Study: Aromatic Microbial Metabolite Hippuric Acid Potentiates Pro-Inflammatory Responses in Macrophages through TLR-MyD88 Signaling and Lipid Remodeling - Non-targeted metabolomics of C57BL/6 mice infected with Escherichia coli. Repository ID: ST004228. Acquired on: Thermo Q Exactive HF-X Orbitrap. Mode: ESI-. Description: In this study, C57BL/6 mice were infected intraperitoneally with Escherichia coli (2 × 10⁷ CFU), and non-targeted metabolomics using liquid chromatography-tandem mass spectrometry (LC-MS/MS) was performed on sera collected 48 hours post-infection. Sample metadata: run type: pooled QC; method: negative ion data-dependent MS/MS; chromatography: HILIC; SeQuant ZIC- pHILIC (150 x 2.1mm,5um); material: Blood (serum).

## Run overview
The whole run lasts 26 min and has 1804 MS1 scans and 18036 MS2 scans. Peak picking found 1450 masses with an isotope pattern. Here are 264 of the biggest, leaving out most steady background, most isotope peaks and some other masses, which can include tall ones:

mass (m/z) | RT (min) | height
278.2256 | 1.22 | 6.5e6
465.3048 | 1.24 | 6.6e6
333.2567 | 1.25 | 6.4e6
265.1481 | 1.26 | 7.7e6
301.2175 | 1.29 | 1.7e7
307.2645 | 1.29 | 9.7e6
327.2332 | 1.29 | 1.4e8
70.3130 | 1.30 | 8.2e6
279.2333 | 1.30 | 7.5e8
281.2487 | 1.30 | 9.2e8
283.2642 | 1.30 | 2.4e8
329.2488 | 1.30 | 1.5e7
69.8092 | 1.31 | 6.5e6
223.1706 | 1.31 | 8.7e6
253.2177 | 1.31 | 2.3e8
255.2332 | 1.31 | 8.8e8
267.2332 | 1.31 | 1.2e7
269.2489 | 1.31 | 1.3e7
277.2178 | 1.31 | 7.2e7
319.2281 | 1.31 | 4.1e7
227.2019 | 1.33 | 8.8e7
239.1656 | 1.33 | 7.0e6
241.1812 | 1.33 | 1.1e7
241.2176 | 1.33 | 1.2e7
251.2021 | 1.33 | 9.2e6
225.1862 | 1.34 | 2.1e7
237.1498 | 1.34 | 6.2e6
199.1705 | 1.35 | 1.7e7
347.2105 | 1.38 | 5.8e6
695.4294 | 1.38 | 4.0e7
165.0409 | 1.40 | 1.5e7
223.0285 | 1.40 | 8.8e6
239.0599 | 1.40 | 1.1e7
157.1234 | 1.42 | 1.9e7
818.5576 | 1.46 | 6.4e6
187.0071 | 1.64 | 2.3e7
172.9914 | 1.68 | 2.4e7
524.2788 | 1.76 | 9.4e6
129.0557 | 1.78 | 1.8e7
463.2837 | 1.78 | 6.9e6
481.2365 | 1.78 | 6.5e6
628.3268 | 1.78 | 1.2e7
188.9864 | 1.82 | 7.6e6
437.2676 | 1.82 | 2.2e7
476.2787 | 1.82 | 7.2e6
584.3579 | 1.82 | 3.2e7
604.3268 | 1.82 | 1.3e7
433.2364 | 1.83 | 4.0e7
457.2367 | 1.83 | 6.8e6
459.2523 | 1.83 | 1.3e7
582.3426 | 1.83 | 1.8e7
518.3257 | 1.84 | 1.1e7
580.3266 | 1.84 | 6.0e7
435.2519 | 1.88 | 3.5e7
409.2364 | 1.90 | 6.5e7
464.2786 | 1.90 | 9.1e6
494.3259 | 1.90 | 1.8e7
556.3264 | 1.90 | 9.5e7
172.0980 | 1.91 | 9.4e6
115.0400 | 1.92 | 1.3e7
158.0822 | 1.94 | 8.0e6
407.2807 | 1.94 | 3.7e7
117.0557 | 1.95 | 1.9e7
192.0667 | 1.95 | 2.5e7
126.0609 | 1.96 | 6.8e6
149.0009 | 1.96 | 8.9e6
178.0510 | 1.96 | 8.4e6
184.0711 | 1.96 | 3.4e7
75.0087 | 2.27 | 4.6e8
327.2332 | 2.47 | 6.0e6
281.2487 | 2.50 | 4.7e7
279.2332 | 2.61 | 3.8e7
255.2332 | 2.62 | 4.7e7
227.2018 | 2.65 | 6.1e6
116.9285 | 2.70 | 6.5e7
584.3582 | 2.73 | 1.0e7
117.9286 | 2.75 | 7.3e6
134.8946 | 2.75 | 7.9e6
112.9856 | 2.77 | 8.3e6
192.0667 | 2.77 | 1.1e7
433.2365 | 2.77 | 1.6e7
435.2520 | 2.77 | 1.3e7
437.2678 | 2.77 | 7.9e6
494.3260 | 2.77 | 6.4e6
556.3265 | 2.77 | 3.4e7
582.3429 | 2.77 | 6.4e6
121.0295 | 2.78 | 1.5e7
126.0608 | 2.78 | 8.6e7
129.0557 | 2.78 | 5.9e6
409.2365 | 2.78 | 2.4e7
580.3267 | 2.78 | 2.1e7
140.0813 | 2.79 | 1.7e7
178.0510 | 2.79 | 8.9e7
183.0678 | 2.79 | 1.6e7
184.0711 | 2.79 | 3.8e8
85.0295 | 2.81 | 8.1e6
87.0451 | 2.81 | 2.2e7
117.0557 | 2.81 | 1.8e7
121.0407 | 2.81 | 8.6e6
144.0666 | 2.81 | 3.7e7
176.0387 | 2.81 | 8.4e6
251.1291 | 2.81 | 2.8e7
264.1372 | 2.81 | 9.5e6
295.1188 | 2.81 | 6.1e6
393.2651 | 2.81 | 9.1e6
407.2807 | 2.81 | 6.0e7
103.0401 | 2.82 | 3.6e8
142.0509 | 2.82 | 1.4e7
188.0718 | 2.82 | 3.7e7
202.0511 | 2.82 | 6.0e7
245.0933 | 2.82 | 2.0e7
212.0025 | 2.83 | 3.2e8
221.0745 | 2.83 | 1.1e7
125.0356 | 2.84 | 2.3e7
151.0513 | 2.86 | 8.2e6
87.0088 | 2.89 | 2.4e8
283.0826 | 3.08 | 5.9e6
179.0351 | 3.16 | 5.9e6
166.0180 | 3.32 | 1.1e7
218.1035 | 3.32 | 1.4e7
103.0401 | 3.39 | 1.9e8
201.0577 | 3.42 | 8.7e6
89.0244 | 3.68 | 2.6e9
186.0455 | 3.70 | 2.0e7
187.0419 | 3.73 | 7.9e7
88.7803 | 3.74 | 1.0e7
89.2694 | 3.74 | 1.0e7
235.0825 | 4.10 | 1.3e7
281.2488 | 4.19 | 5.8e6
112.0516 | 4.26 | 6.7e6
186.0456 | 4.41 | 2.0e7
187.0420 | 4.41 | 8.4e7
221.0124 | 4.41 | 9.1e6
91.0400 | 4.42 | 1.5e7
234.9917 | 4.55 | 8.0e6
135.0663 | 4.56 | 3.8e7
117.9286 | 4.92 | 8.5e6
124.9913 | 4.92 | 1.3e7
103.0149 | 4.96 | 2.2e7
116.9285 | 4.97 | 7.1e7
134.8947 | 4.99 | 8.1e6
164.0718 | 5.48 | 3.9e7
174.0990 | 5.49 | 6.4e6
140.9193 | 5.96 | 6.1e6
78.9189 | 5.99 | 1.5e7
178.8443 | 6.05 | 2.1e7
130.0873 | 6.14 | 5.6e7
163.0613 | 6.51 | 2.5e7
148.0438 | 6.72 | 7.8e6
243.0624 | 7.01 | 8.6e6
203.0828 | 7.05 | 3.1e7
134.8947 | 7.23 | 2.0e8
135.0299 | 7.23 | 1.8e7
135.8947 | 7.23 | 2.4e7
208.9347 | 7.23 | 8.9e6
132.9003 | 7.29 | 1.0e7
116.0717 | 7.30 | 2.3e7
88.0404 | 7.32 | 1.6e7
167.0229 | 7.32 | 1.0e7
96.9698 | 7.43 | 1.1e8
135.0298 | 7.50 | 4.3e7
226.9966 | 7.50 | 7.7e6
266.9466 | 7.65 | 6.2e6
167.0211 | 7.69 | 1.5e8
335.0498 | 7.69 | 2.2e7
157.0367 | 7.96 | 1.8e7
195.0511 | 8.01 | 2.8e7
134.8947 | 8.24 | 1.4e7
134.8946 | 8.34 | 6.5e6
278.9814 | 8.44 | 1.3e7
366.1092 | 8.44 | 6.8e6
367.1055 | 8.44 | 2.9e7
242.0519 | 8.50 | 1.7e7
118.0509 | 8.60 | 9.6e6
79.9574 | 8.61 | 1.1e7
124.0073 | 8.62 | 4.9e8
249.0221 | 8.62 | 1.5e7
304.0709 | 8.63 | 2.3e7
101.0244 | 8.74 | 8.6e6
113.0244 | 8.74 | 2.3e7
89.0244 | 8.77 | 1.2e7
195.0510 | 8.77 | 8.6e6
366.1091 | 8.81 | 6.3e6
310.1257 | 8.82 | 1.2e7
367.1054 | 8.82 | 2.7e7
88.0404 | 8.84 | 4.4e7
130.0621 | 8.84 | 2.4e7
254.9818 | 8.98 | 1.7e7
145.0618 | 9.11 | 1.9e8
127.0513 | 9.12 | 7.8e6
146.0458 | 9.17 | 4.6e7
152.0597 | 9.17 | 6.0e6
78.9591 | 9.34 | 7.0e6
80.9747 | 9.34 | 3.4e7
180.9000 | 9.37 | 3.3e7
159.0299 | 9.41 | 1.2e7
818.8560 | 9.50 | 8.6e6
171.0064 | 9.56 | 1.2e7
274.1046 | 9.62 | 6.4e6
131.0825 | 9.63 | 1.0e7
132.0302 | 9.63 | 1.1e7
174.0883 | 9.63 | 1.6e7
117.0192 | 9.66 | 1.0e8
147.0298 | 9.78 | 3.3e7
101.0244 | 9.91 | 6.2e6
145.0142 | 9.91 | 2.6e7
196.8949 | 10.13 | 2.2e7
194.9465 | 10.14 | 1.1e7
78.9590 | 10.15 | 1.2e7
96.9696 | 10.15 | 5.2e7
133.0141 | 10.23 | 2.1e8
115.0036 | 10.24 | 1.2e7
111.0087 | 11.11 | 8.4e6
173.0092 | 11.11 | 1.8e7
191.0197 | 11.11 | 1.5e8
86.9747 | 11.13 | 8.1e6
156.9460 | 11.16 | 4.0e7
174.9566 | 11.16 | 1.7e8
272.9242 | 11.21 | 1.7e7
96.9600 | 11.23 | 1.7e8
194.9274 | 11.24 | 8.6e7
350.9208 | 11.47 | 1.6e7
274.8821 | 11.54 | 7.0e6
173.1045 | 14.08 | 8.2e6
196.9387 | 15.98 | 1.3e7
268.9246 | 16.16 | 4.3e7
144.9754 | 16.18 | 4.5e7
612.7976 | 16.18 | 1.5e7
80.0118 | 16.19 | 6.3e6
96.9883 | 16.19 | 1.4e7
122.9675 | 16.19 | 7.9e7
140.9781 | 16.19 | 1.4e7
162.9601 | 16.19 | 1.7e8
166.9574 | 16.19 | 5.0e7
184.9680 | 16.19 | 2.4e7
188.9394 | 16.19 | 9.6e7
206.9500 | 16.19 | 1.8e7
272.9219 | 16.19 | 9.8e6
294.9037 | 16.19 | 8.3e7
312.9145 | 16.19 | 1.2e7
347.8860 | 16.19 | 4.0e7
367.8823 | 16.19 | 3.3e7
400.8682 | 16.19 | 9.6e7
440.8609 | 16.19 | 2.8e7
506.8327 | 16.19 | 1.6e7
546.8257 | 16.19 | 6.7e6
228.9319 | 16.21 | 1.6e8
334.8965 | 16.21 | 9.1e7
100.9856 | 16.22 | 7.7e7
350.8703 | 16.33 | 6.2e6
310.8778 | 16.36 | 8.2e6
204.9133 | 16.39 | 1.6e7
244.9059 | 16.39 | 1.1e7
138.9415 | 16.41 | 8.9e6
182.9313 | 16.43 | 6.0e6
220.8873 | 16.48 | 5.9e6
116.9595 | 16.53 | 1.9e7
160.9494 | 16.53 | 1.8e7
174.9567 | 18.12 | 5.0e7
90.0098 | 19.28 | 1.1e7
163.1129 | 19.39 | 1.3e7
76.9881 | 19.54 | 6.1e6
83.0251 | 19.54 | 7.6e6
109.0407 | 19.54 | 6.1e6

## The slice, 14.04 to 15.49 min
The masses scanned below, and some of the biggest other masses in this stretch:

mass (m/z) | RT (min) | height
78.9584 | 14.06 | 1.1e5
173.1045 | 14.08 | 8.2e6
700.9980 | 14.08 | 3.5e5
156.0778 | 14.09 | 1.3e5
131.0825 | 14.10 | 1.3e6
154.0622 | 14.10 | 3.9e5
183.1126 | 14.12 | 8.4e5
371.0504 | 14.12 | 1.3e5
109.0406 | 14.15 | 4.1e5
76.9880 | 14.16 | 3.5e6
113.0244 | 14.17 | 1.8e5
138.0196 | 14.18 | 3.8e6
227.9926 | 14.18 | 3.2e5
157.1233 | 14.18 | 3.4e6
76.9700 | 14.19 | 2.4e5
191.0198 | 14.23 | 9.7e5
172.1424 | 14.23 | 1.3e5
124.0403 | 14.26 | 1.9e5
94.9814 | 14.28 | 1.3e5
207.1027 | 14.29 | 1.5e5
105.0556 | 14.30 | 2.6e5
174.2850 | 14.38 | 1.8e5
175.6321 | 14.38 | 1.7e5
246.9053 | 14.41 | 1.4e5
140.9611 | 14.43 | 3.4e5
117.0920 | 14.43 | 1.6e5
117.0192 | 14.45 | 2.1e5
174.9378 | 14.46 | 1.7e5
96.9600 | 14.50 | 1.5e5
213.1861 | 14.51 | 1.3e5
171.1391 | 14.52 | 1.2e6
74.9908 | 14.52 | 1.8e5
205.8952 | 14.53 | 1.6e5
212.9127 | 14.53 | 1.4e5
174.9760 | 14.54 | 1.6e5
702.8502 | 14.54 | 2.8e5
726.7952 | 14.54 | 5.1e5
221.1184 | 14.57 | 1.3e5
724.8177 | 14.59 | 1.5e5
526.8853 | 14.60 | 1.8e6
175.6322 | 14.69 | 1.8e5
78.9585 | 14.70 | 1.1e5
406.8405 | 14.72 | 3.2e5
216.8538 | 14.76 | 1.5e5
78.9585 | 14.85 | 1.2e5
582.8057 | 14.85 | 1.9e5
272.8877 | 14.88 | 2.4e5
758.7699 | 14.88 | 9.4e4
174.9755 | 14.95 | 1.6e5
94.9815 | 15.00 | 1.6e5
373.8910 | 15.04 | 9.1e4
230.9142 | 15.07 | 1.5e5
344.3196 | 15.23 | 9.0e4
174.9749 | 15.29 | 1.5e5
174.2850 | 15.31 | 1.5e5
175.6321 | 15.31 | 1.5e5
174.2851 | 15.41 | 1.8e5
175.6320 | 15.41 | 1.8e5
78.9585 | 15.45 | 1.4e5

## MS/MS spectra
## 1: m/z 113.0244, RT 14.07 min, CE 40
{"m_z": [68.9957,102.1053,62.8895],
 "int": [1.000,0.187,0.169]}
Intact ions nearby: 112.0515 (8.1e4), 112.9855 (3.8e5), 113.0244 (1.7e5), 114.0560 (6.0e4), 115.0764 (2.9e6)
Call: C5H5O3-; most likely C5H6O3 as [M-H]-. No structure assigned. Much of the strong signal is not assigned to this ion. The spectrum may be mixed.

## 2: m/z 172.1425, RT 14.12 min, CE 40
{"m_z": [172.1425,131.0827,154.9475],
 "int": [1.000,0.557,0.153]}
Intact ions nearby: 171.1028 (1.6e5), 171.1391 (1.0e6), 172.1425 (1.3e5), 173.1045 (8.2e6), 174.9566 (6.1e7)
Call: The ion is C10H19O2-. What was isolated is the M+1 isotope of that ion.

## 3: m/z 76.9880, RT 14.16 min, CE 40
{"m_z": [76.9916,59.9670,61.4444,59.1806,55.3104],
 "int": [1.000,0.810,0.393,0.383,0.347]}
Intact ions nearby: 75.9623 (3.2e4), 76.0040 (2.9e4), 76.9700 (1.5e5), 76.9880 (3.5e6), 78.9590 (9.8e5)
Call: Best ion formula, uncertain: C2H3OS-. What was isolated is the M+2 isotope of that ion.

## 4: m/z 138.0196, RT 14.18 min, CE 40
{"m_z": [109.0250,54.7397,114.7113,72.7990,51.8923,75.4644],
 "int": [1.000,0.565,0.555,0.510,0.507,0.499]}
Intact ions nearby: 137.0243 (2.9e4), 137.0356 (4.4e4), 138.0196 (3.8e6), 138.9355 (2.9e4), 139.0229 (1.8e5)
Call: The ion is C6H4NO3-. A better scan would help confirm this. Much of the strong signal is not assigned to this ion.

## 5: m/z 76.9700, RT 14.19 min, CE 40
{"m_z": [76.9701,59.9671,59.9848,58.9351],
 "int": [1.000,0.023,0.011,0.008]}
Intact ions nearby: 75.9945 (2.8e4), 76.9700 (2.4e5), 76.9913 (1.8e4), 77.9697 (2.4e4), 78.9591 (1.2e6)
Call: Likely inorganic or metal-containing ion.

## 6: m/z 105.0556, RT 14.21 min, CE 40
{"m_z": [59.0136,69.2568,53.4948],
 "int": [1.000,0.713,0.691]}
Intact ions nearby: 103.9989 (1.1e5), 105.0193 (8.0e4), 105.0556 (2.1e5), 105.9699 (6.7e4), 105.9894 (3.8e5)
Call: Best ion formula, uncertain: C4H9O3-. Another ion of the same compound would help confirm this.

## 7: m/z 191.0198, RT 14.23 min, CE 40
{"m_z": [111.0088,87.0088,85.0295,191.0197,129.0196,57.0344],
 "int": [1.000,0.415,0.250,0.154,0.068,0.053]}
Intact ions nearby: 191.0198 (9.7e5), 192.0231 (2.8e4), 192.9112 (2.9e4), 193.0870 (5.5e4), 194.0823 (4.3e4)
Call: C6H8O7, seen as [M-H]-. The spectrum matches Citric acid, O=C(O)CC(O)(CC(=O)O)C(=O)O (MSI level 2).
Peak assignments:
- 191.0197 = C6H7O7- (precursor)
- 129.0196 = C5H5O4- (CH2O3 lost)
- 111.0088 = C5H3O3- (CH4O4 lost)
- 87.0088 = C3H3O3- (C3H4O4 lost)
- 85.0295 = C4H5O2- (C2H2O5 lost)
- 57.0344 = C3H5O- (C3H2O6 lost)

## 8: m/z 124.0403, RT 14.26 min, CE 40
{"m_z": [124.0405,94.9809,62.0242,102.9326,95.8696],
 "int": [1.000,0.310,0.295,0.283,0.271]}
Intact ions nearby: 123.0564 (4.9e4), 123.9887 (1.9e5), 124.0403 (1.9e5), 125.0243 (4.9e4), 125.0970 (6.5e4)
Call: Best ion formula, uncertain: C6H6NO2-. The spectrum may be mixed.

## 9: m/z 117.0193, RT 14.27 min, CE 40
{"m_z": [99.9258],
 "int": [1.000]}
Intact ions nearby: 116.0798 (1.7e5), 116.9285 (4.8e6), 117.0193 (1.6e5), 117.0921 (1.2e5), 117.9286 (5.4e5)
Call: Best ion formula, uncertain: C4H5O4-. The spectrum may be mixed.

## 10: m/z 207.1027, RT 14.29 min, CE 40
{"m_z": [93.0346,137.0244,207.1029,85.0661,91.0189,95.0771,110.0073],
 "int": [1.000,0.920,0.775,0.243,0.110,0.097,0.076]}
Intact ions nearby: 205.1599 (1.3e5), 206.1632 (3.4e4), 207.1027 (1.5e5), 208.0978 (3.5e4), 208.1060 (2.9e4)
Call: C12H15O3-; most likely C12H16O3 as [M-H]-. No structure assigned.
Peak assignments:
- 207.1029 = C12H15O3- (precursor)
- 137.0244 = C7H5O3- (C5H10 lost)
- 93.0346 = C6H5O- (C6H10O2 lost)
- 85.0661 = C5H9O- (C7H6O2 lost)
Possible structures for C12H16O3 [M-H]- (probability):
- Isoamyl salicylate, CC(C)CCOC(=O)c1ccccc1O: 0.32
- Amyl salicylate, CCCCCOC(=O)c1ccccc1O: 0.21
- 2-methylbutyl 2-hydroxybenzoate, CCC(C)COC(=O)c1ccccc1O: 0.04
- other: 0.43

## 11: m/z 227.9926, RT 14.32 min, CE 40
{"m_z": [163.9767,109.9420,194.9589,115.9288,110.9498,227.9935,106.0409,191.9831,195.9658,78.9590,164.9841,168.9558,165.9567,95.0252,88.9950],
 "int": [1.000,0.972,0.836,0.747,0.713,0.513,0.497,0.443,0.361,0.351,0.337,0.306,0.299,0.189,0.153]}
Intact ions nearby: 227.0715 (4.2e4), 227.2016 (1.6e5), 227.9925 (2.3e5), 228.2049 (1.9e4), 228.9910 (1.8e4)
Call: Likely inorganic or metal-containing ion.

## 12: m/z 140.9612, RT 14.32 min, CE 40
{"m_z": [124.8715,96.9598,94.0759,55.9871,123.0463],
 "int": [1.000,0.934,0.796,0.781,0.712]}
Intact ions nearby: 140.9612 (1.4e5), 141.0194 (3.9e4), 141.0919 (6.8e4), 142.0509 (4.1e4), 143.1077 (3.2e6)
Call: Likely inorganic or metal-containing ion.

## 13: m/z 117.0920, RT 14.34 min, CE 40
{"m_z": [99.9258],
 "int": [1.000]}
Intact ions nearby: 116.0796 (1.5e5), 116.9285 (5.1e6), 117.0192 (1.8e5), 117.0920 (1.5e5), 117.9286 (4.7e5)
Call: Best ion formula, uncertain: C6H13O2-. A better scan would help confirm this. The spectrum may be mixed.

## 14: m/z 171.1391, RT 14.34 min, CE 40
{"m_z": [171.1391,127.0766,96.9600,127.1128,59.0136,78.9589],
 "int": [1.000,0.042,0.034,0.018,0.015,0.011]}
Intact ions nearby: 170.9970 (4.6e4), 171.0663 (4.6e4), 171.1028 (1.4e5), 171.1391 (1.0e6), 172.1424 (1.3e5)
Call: C10H19O2-; most likely C10H20O2 as [M-H]-. No structure assigned.
Peak assignments:
- 171.1391 = C10H19O2- (precursor)
- 127.1128 = C8H15O- (C2H4O lost)
- 127.0766 = C7H11O2- (C3H8 lost)
- 59.0136 = C2H3O2- (C8H16 lost)

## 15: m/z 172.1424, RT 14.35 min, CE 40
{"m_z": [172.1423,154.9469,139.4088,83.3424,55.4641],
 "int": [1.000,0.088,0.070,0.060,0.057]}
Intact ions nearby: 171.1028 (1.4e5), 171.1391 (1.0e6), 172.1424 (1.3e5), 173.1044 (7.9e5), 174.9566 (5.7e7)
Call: The ion is C10H19O2-. What was isolated is the M+1 isotope of that ion.

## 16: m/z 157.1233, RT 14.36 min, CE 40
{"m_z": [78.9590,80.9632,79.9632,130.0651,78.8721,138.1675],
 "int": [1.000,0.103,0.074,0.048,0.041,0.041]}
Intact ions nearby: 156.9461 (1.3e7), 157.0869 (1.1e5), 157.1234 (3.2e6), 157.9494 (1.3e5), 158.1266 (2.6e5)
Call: Best ion formula, uncertain: C9H17O2-. Much of the strong signal is not assigned to this ion. The spectrum may be mixed.

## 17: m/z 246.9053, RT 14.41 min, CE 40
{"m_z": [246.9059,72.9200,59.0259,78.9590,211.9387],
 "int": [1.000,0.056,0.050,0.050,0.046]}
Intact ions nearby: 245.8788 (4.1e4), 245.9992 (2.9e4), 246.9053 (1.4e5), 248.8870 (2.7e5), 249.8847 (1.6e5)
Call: Likely inorganic or metal-containing ion.

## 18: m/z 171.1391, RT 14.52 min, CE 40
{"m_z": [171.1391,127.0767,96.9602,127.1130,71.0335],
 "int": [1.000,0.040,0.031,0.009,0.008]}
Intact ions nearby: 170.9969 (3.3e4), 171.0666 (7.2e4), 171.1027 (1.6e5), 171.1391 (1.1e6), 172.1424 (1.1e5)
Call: C10H19O2-; most likely C10H20O2 as [M-H]-. No structure assigned.
Peak assignments:
- 171.1391 = C10H19O2- (precursor)
- 127.1130 = C8H15O- (C2H4O lost)
- 127.0767 = C7H11O2- (C3H8 lost)

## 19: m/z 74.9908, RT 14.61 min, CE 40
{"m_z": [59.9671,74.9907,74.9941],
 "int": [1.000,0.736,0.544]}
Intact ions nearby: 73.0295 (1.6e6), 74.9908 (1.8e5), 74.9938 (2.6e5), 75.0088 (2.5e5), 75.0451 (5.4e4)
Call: Tentatively Thioacetic acid, CC(=O)S (C2H4OS, [M-H]-). A better scan would help confirm this. The spectrum may be mixed.
Possible structures for C2H4OS [M-H]- (probability):
- Thioacetic acid, CC(=O)S: 0.69
- other: 0.31

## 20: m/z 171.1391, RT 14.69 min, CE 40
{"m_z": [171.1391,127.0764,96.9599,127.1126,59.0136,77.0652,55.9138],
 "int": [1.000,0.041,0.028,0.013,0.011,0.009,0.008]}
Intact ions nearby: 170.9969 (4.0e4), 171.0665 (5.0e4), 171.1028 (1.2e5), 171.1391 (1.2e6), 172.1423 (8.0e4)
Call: C10H19O2-; most likely C10H20O2 as [M-H]-. No structure assigned.
Peak assignments:
- 171.1391 = C10H19O2- (precursor)
- 127.1126 = C8H15O- (C2H4O lost)
- 127.0764 = C7H11O2- (C3H8 lost)
- 59.0136 = C2H3O2- (C8H16 lost)

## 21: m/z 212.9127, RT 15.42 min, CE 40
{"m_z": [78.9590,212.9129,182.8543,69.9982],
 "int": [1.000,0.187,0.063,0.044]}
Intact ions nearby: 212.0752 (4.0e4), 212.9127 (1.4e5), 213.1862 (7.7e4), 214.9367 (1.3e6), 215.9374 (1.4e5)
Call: Likely inorganic or metal-containing ion.

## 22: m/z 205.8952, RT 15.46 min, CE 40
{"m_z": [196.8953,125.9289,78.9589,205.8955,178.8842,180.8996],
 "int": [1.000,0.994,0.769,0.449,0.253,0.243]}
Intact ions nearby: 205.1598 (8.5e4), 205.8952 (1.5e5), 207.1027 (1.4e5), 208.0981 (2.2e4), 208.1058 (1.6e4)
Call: Likely inorganic or metal-containing ion.

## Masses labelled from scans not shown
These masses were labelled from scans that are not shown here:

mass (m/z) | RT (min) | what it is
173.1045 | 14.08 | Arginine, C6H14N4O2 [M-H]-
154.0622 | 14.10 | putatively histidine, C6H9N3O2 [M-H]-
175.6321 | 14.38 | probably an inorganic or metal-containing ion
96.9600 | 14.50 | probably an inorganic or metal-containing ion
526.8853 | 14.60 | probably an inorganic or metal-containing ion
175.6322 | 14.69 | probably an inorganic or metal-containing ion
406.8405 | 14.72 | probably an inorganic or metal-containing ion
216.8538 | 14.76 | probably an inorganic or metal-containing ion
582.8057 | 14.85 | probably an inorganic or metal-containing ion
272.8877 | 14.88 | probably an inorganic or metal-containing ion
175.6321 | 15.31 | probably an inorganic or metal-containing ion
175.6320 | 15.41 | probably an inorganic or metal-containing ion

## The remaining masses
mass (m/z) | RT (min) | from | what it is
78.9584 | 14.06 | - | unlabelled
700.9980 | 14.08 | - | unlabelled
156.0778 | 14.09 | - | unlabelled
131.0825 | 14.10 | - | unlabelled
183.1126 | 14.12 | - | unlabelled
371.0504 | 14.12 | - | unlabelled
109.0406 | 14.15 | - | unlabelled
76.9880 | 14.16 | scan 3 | perhaps an isotope peak of C2H3OS-
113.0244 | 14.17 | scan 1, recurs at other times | probably C5H6O3 [M-H]- (the spectrum may be mixed) (perhaps background, or a peak's tail)
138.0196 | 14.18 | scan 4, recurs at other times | probably C6H4NO3- (the spectrum may be mixed) (perhaps background, or a peak's tail)
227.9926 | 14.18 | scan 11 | probably an inorganic or metal-containing ion
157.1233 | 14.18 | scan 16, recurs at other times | tentatively C9H17O2- (the spectrum may be mixed) (perhaps background, or a peak's tail)
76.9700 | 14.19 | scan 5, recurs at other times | probably an inorganic or metal-containing ion (perhaps background, or a peak's tail)
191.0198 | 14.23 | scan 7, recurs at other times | putatively Citric acid, C6H8O7 [M-H]- (perhaps background, or a peak's tail)
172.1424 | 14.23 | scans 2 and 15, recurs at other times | perhaps an isotope peak of C10H19O2- (perhaps background, or a peak's tail)
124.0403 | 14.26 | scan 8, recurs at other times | tentatively C6H6NO2- (the spectrum may be mixed) (perhaps background, or a peak's tail)
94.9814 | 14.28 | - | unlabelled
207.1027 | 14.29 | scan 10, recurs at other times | probably C12H16O3 [M-H]- (perhaps background, or a peak's tail)
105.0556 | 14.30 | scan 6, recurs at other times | tentatively C4H9O3- (perhaps background, or a peak's tail)
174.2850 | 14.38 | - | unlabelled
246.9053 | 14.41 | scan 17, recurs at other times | probably an inorganic or metal-containing ion (perhaps background, or a peak's tail)
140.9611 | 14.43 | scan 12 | probably an inorganic or metal-containing ion
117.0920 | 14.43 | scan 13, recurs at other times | tentatively C6H13O2- (the spectrum may be mixed) (perhaps background, or a peak's tail)
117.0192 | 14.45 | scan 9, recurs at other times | tentatively C4H5O4- (the spectrum may be mixed) (perhaps background, or a peak's tail)
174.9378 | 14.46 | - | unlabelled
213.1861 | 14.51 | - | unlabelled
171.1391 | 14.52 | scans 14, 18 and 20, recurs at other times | probably C10H20O2 [M-H]- (perhaps background, or a peak's tail)
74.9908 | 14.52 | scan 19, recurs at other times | tentatively Thioacetic acid, C2H4OS [M-H]- (the spectrum may be mixed) (perhaps background, or a peak's tail)
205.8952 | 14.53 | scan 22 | probably an inorganic or metal-containing ion
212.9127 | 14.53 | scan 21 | probably an inorganic or metal-containing ion
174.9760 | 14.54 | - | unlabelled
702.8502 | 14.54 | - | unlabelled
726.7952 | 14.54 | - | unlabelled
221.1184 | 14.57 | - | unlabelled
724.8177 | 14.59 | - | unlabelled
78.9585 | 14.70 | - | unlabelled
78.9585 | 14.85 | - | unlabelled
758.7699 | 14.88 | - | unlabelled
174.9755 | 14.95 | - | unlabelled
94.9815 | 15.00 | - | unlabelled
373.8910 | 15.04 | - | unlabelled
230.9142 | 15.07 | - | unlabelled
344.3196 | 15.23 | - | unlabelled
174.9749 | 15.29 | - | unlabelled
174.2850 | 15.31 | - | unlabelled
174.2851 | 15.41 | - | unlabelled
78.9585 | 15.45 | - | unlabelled